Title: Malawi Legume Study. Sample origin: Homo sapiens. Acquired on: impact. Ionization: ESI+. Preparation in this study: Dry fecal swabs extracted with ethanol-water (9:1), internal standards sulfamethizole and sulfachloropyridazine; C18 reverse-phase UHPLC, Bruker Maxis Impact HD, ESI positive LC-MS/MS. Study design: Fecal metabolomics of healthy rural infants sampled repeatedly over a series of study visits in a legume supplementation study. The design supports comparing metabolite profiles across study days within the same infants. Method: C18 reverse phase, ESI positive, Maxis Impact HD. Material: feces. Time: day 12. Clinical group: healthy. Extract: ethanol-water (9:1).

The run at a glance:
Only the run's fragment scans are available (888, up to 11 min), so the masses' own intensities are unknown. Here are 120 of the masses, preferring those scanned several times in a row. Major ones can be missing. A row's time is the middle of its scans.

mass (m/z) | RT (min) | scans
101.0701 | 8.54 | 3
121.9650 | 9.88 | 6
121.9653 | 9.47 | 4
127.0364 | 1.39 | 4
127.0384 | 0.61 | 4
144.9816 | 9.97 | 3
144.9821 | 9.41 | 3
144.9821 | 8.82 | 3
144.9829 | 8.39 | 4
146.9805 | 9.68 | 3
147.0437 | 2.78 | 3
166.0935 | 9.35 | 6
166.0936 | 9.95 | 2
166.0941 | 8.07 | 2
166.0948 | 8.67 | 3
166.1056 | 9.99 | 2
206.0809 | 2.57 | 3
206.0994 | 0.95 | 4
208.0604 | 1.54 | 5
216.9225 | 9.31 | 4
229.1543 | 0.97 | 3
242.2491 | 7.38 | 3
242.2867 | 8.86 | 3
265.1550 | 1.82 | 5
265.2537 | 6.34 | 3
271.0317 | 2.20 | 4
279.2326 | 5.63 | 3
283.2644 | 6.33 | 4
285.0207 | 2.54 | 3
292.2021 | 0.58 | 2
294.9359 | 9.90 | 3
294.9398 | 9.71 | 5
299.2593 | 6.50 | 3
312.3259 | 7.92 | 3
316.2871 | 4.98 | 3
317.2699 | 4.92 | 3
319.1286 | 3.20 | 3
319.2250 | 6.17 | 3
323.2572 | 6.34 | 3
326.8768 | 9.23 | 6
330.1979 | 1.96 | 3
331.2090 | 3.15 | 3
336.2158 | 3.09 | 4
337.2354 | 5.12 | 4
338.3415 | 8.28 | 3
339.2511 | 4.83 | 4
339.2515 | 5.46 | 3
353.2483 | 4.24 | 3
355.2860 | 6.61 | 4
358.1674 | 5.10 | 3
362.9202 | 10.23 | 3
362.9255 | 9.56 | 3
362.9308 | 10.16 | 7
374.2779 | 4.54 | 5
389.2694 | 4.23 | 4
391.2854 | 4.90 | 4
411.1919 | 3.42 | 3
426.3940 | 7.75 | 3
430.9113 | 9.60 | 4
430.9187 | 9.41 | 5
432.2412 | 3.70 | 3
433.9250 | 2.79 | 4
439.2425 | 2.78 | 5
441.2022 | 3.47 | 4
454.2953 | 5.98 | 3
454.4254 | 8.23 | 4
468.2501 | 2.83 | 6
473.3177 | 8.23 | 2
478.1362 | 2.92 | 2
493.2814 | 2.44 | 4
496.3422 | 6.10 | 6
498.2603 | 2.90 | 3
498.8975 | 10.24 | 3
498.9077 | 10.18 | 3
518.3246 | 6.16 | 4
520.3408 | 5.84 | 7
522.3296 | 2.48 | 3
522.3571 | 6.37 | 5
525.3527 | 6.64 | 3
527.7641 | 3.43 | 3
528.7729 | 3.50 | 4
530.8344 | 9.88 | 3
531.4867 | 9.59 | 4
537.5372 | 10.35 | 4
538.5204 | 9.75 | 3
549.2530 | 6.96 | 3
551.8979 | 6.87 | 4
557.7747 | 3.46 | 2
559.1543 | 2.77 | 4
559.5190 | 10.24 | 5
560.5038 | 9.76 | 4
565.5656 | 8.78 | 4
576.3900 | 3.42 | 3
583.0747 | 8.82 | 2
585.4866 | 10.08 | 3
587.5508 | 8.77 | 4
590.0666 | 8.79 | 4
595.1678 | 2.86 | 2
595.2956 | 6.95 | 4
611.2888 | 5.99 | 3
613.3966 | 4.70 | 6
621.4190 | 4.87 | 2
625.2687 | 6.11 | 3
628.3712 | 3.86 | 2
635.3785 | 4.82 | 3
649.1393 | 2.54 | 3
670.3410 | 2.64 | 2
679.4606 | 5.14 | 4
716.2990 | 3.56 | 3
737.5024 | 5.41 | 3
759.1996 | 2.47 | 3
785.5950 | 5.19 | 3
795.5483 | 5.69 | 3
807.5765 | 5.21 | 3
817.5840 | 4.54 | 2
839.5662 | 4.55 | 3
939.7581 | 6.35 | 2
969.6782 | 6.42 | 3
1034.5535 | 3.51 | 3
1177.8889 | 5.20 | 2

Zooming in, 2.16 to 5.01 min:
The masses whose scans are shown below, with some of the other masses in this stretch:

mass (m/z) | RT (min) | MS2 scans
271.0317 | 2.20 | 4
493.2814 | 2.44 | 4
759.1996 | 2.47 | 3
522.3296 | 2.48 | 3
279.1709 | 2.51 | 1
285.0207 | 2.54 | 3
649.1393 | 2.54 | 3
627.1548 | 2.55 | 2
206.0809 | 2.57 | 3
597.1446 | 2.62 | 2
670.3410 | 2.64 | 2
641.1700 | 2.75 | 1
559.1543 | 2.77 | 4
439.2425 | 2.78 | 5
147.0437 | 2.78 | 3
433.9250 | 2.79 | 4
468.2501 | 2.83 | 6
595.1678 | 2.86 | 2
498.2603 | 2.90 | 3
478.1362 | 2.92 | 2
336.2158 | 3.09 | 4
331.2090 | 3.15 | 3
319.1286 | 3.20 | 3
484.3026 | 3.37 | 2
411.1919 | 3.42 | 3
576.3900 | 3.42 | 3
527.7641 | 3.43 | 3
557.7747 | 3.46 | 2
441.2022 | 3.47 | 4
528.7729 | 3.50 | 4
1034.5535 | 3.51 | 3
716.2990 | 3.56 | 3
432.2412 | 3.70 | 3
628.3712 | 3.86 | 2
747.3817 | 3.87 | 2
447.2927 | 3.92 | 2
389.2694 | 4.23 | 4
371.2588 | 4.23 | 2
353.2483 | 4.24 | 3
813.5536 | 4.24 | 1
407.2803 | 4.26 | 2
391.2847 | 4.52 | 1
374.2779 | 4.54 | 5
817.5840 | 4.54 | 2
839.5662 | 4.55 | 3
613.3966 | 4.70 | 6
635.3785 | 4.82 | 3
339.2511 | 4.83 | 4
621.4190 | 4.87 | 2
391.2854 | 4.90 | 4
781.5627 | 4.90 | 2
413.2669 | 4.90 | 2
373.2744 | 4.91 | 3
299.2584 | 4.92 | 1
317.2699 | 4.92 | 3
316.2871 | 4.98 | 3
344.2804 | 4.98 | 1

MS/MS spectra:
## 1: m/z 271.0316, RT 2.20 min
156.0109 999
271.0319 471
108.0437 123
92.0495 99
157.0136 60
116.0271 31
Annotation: sulfamethizole, C9H10N4O2S2, [M+H]+, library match (level 2). SMILES Cc1nnc(NS(=O)(=O)c2ccc(N)cc2)s1. Class: Benzenoids / Benzene and substituted derivatives.
Fragment ions: 271.0319: C9H11N4O2S2+ (precursor); 156.0109: C6H6NO2S+ (*S(=O)(=O)c1ccc(N)cc1); 116.0271: C3H6N3S+; 108.0437: C6H6NO+; 92.0495: C6H6N+ (*c1ccc(N)cc1)

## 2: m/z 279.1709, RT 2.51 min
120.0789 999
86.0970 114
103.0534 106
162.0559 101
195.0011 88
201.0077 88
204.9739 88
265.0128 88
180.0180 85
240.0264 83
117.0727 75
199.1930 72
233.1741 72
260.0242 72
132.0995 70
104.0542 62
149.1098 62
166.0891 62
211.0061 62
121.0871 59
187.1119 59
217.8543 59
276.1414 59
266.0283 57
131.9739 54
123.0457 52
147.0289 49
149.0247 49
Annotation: C15H23N2O3+; most likely C15H22N2O3 as [M+H]+. No structure assigned. Likely class: Carboxylic acids and derivatives.
Fragment ions: 187.1119: C13H15O+; 162.0559: C9H8NO2+; 149.0247: C8H5O3+; 121.0871: C5H13O3+; 103.0534: C8H7+; 86.0970: C5H12N+

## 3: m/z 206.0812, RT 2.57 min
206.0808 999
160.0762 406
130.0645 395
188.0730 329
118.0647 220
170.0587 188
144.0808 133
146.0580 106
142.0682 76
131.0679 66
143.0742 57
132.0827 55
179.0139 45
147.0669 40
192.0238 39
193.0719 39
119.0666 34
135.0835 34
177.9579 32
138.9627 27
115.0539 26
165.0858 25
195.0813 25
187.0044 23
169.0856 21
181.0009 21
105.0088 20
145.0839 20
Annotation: Level 2: Indolelactic acid | C11H11NO3 | [M+H]+ | O=C(O)C(O)Cc1c[nH]c2ccccc12. (Organoheterocyclic compounds > Indoles and derivatives).
Fragment ions: 206.0808: C11H12NO3+ (precursor); 160.0762: C10H10NO+; 144.0808: C10H10N+; 130.0645: C9H8N+ indolylmethyl (quinolinium); 118.0647: C8H8N+ (*c1c[nH]c2ccccc12); 115.0539: C9H7+

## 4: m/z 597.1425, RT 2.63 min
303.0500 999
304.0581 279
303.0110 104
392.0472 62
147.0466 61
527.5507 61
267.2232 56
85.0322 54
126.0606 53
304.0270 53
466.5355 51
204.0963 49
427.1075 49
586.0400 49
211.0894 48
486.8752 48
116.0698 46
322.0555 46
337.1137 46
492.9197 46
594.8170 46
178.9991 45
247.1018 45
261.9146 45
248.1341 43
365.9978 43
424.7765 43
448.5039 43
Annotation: Ion formula C26H29O16+; adduct and structure open. Likely class: Flavonoids.
Fragment ions: 427.1075: C15H23O14+; 337.1137: C13H21O10+; 303.0500: C15H11O7+

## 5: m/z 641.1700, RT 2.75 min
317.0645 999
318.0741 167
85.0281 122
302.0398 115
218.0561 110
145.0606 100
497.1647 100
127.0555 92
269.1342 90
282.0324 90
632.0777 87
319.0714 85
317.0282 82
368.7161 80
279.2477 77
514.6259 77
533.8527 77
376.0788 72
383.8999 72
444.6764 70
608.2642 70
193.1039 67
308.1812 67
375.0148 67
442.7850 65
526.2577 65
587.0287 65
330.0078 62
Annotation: Ion formula C28H33O17+; adduct and structure open. Likely class: Flavonoids.
Fragment ions: 497.1647: C23H29O12+; 317.0645: C16H13O7+; 317.0282: C15H9O8+; 269.1342: C21H17+; 127.0555: C10H7+; 85.0281: C4H5O2+

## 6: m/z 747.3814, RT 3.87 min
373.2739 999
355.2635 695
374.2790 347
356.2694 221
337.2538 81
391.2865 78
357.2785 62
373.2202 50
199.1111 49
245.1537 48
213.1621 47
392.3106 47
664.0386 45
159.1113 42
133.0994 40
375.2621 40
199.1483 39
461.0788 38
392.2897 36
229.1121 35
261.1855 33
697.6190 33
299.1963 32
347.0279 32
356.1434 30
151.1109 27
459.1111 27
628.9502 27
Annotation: C36H59O16+; most likely C36H58O16 as [M+H]+. No structure assigned. Likely class: Steroids and steroid derivatives.
Ranked candidates for C36H58O16 [M+H]+: CC(CCC(=O)O)C1CCC2C3C(O)CC4CC(OC5OC(C(=O)O)C(OC6OC(CO)C(O)C(O)C6O)C(O)C5O)CCC4(C)C3CC(O)C12C (in silico): 9%; CC(CCC(=O)O)C1CCC2C3C(O)CC4CC(OC5OC(C(=O)O)C(O)C(OC6OC(CO)C(O)C(O)C6O)C5O)CCC4(C)C3CC(O)C12C (in silico): 7%; not listed: 84%
Fragment ions: 391.2865: C24H39O4+; 373.2739: C24H37O3+; 373.2202: C19H33O7+; 357.2785: C24H37O2+; 355.2635: C24H35O2+; 337.2538: C24H33O+; 245.1537: C16H21O2+; 199.1111: C14H15O+

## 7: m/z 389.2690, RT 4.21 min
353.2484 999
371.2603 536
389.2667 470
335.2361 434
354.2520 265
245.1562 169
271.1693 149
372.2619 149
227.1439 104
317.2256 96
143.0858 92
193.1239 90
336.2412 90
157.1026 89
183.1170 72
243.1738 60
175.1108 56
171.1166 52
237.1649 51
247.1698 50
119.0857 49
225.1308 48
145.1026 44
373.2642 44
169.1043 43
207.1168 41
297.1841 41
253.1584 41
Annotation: Ion formula C24H37O4+; adduct and structure open. Likely class: Steroids and steroid derivatives.
Fragment ions: 389.2667: C24H37O4+ (precursor); 371.2603: C24H35O3+; 353.2484: C24H33O2+; 335.2361: C24H31O+; 317.2256: C24H29+; 271.1693: C18H23O2+; 247.1698: C16H23O2+; 243.1738: C17H23O+; 227.1439: C16H19O+; 207.1168: C16H15+; 193.1239: C12H17O2+; 183.1170: C14H15+; 175.1108: C12H15O+; 171.1166: C13H15+; 143.0858: C11H11+; 119.0857: C9H11+

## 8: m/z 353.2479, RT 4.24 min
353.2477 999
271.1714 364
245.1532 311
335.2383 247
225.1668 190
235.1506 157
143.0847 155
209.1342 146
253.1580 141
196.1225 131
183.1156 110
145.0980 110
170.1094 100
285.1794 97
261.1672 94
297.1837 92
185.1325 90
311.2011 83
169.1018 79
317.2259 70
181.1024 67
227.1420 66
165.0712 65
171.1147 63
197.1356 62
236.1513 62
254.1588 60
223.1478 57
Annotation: Ion formula C24H33O2+; adduct and structure open. Likely class: Steroids and steroid derivatives. Possibly formed in the source.
Fragment ions: 353.2477: C24H33O2+ (precursor); 335.2383: C24H31O+; 317.2259: C24H29+; 311.2011: C21H27O2+; 297.1837: C20H25O2+; 271.1714: C18H23O2+; 253.1580: C18H21O+; 245.1532: C16H21O2+; 227.1420: C16H19O+; 223.1478: C17H19+; 209.1342: C16H17+; 185.1325: C14H17+; 183.1156: C14H15+; 181.1024: C14H13+; 169.1018: C13H13+; 165.0712: C13H9+; 143.0847: C11H11+

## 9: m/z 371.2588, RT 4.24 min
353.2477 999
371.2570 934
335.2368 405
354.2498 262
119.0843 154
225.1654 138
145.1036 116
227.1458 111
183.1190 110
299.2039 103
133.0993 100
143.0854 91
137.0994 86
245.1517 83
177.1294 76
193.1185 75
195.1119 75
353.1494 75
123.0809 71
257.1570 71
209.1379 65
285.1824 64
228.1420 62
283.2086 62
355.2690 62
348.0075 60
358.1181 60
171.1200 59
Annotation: Ion formula C24H35O3+; adduct and structure open.
Fragment ions: 371.2570: C24H35O3+ (precursor); 353.2477: C24H33O2+; 335.2368: C24H31O+; 225.1654: C17H21+; 143.0854: C11H11+; 123.0809: C8H11O+

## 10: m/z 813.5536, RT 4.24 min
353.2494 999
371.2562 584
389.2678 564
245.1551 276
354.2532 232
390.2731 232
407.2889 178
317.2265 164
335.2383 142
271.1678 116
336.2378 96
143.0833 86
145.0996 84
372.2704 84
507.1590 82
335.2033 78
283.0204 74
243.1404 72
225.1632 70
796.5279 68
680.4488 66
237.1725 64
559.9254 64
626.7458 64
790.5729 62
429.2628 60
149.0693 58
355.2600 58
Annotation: Ion formula C48H77O10+; adduct and structure open. Likely class: Steroids and steroid derivatives.
Fragment ions: 429.2628: C26H37O5+; 389.2678: C24H37O4+; 371.2562: C24H35O3+; 353.2494: C24H33O2+; 335.2383: C24H31O+; 335.2033: C23H27O2+; 317.2265: C24H29+; 271.1678: C18H23O2+; 245.1551: C16H21O2+; 225.1632: C17H21+

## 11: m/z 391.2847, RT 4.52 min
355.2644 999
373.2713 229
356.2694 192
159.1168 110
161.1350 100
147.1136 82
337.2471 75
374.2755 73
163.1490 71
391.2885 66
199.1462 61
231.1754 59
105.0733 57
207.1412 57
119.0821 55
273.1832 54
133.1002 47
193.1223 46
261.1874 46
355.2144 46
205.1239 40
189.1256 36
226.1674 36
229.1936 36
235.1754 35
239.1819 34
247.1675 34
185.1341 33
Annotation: Ion formula C24H39O4+; adduct and structure open. Likely class: Steroids and steroid derivatives.
Fragment ions: 391.2885: C24H39O4+ (precursor); 373.2713: C24H37O3+; 355.2644: C24H35O2+; 273.1832: C18H25O2+; 231.1754: C16H23O+; 193.1223: C12H17O2+; 163.1490: C12H19+; 159.1168: C12H15+; 133.1002: C10H13+

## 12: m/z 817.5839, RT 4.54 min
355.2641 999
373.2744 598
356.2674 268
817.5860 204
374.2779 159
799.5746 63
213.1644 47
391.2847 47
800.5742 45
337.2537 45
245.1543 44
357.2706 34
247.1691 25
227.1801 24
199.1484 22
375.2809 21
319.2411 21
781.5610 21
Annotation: Ion formula C48H81O10+; adduct and structure open. Likely class: Steroids and steroid derivatives.
Fragment ions: 817.5860: C48H81O10+ (precursor); 799.5746: C48H79O9+; 391.2847: C24H39O4+; 373.2744: C24H37O3+; 355.2641: C24H35O2+; 337.2537: C24H33O+; 245.1543: C16H21O2+; 213.1644: C16H21+

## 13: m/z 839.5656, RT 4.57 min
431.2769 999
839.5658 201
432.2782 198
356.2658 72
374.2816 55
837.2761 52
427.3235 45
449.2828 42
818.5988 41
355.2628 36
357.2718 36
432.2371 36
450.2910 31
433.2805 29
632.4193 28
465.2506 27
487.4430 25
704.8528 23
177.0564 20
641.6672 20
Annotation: Ion formula C48H80NaO10+; adduct and structure open. Likely class: Steroids and steroid derivatives.
Fragment ions: 839.5658: C48H80NaO10+ (precursor); 427.3235: C28H43O3+

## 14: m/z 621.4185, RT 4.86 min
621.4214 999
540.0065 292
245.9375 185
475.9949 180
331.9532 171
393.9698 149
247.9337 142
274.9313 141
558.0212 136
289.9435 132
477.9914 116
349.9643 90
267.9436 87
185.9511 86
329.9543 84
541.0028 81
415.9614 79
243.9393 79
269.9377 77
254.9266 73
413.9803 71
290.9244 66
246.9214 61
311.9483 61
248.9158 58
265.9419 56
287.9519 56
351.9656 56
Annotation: Ion formula C30H62NaO11+; adduct and structure open. This ion alone may not settle the call. Some main peaks are unassigned, so the spectrum may be mixed.

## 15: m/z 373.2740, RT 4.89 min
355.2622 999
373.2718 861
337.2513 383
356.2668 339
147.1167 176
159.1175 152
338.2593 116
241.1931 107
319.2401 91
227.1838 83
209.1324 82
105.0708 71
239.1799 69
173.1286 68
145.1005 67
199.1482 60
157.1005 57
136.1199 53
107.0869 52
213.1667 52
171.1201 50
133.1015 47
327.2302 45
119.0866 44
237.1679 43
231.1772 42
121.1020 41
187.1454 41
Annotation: Ion formula C24H37O3+; adduct and structure open. Likely class: Steroids and steroid derivatives. Possibly formed in the source.
Fragment ions: 373.2718: C24H37O3+ (precursor); 355.2622: C24H35O2+; 337.2513: C24H33O+; 327.2302: C22H31O2+; 319.2401: C24H31+; 239.1799: C18H23+; 199.1482: C15H19+; 159.1175: C12H15+; 157.1005: C12H13+; 147.1167: C11H15+; 145.1005: C11H13+; 133.1015: C10H13+; 121.1020: C9H13+; 119.0866: C9H11+; 107.0869: C8H11+; 105.0708: C8H9+

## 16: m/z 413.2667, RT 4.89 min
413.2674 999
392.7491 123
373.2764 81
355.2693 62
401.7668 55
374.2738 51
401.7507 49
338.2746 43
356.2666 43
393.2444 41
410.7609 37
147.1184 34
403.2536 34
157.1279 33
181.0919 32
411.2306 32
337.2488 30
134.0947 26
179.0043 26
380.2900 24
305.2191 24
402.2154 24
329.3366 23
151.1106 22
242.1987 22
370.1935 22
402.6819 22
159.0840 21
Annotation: Ion formula C24H38NaO4+; adduct and structure open. This ion alone may not settle the call.

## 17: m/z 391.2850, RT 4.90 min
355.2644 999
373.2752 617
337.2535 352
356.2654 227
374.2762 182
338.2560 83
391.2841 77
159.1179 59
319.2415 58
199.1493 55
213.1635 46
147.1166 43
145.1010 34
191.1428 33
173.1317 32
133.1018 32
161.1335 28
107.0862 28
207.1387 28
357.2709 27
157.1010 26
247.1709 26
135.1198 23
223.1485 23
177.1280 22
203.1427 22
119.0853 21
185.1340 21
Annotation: Ion formula C24H39O4+; adduct and structure open. Likely class: Steroids and steroid derivatives. Possibly formed in the source.
Fragment ions: 391.2841: C24H39O4+ (precursor); 373.2752: C24H37O3+; 355.2644: C24H35O2+; 337.2535: C24H33O+; 319.2415: C24H31+; 213.1635: C16H21+; 199.1493: C15H19+; 159.1179: C12H15+; 147.1166: C11H15+

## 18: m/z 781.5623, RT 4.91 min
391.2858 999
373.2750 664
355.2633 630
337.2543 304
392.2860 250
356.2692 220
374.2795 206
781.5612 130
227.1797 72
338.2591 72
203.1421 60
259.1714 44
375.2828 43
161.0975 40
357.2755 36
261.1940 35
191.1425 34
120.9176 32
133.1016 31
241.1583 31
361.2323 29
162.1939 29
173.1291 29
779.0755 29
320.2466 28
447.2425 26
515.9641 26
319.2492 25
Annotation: Ion formula C48H77O8+; adduct and structure open. Likely class: Steroids and steroid derivatives.
Fragment ions: 781.5612: C48H77O8+ (precursor); 391.2858: C24H39O4+; 373.2750: C24H37O3+; 355.2633: C24H35O2+; 337.2543: C24H33O+; 259.1714: C17H23O2+; 227.1797: C17H23+; 203.1421: C14H19O+

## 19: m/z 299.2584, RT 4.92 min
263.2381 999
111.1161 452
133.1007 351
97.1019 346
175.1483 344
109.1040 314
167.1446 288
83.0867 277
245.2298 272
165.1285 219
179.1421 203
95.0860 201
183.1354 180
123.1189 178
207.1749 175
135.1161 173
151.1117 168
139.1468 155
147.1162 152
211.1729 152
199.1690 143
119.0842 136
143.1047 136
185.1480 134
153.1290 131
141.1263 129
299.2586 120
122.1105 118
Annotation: Ion formula C18H35O3+; adduct and structure open. A better scan would help confirm this.
Fragment ions: 299.2586: C18H35O3+ (precursor); 263.2381: C18H31O+; 199.1690: C12H23O2+; 151.1117: C10H15O+; 147.1162: C11H15+; 141.1263: C9H17O+; 135.1161: C10H15+; 133.1007: C10H13+; 111.1161: C8H15+; 97.1019: C7H13+; 95.0860: C7H11+; 83.0867: C6H11+

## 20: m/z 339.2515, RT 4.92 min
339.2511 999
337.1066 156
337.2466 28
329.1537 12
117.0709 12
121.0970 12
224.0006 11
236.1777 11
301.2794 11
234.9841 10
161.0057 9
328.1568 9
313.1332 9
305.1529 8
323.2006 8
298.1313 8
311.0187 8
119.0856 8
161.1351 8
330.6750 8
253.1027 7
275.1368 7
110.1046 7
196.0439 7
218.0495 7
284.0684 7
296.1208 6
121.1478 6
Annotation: Tentative composition C18H36NaO4+. A better scan would help confirm this.

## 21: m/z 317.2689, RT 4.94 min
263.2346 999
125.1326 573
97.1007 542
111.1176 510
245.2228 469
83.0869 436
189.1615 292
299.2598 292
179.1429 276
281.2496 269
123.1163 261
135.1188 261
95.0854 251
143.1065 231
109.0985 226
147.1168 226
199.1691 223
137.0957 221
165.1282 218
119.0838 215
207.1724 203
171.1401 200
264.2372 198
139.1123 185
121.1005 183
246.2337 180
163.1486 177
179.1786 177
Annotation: C18H37O4+; most likely C18H36O4 as [M+H]+. No structure assigned. Likely class: Fatty Acyls.
Fragment ions: 299.2598: C18H35O3+; 281.2496: C18H33O2+; 199.1691: C12H23O2+; 165.1282: C11H17O+; 163.1486: C12H19+; 147.1168: C11H15+; 143.1065: C8H15O2+; 139.1123: C9H15O+; 137.0957: C9H13O+; 125.1326: C9H17+; 123.1163: C9H15+; 121.1005: C9H13+; 111.1176: C8H15+; 97.1007: C7H13+; 95.0854: C7H11+; 83.0869: C6H11+

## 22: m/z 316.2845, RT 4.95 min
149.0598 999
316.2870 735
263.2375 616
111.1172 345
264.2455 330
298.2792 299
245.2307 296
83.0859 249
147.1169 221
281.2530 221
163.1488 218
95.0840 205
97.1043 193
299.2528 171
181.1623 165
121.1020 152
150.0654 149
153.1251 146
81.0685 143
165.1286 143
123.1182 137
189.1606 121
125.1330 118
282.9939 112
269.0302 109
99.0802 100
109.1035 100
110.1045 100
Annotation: Ion formula C18H38NO3+; adduct and structure open.

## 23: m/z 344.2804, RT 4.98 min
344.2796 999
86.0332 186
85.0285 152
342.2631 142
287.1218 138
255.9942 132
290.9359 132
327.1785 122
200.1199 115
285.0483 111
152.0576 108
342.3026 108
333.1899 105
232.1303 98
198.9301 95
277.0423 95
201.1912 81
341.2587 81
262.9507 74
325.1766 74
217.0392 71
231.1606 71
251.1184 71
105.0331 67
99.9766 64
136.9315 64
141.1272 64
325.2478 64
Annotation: Ion formula C19H38NO4+; adduct and structure open. A better scan would help confirm this.

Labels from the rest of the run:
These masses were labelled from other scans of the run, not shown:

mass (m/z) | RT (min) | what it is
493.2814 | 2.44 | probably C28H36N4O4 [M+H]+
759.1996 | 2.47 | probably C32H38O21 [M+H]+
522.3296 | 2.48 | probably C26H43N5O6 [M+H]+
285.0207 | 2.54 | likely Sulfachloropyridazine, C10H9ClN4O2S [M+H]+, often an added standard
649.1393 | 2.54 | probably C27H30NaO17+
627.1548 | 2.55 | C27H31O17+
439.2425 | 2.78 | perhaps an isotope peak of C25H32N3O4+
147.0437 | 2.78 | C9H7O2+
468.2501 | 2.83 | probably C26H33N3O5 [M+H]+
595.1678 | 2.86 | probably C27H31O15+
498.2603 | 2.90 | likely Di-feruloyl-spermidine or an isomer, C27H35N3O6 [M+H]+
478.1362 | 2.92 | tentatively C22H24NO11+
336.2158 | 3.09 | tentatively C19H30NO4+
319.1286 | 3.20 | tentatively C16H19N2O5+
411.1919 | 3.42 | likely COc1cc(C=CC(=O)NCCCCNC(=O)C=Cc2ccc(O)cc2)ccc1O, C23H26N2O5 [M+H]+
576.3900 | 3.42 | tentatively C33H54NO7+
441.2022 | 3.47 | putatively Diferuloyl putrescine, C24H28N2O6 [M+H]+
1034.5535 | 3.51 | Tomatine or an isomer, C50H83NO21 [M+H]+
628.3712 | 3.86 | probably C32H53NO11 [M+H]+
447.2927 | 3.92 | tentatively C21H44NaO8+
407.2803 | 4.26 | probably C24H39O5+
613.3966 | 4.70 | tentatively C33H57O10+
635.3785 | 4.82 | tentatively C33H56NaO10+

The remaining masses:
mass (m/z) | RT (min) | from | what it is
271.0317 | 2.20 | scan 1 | putatively sulfamethizole, C9H10N4O2S2 [M+H]+, often an added standard
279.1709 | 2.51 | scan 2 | probably C15H22N2O3 [M+H]+
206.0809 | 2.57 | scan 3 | putatively Indolelactic acid, C11H11NO3 [M+H]+
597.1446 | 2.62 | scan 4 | C26H29O16+
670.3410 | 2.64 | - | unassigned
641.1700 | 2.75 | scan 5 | C28H33O17+
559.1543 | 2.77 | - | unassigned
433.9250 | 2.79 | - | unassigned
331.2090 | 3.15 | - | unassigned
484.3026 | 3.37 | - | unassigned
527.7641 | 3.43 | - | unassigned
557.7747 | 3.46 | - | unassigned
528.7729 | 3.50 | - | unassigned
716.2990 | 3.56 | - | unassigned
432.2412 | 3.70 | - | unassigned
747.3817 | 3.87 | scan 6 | probably C36H58O16 [M+H]+
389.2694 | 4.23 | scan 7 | C24H37O4+
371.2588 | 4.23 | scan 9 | C24H35O3+
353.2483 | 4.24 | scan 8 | C24H33O2+
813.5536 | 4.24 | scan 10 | C48H77O10+
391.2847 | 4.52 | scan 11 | C24H39O4+
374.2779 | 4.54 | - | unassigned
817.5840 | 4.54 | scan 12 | C48H81O10+
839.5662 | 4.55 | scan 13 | C48H80NaO10+
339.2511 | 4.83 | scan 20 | tentatively C18H36NaO4+
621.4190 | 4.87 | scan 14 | probably C30H62NaO11+ (the spectrum may be mixed)
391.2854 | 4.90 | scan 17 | C24H39O4+
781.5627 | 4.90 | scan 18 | C48H77O8+
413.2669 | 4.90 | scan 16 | probably C24H38NaO4+
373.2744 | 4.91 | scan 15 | C24H37O3+
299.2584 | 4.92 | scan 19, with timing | probably [M+H-H2O]+ of the molecule that gives 317.2699 (C18H36O4)
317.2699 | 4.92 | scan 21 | probably C18H36O4 [M+H]+
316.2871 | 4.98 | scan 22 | probably C18H38NO3+
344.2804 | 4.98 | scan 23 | probably C19H38NO4+

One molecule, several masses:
- At 4.92 min, 2 masses probably come from one molecule, C18H36O4: 317.2699 [M+H]+ and 299.2584 [M+H-H2O]+.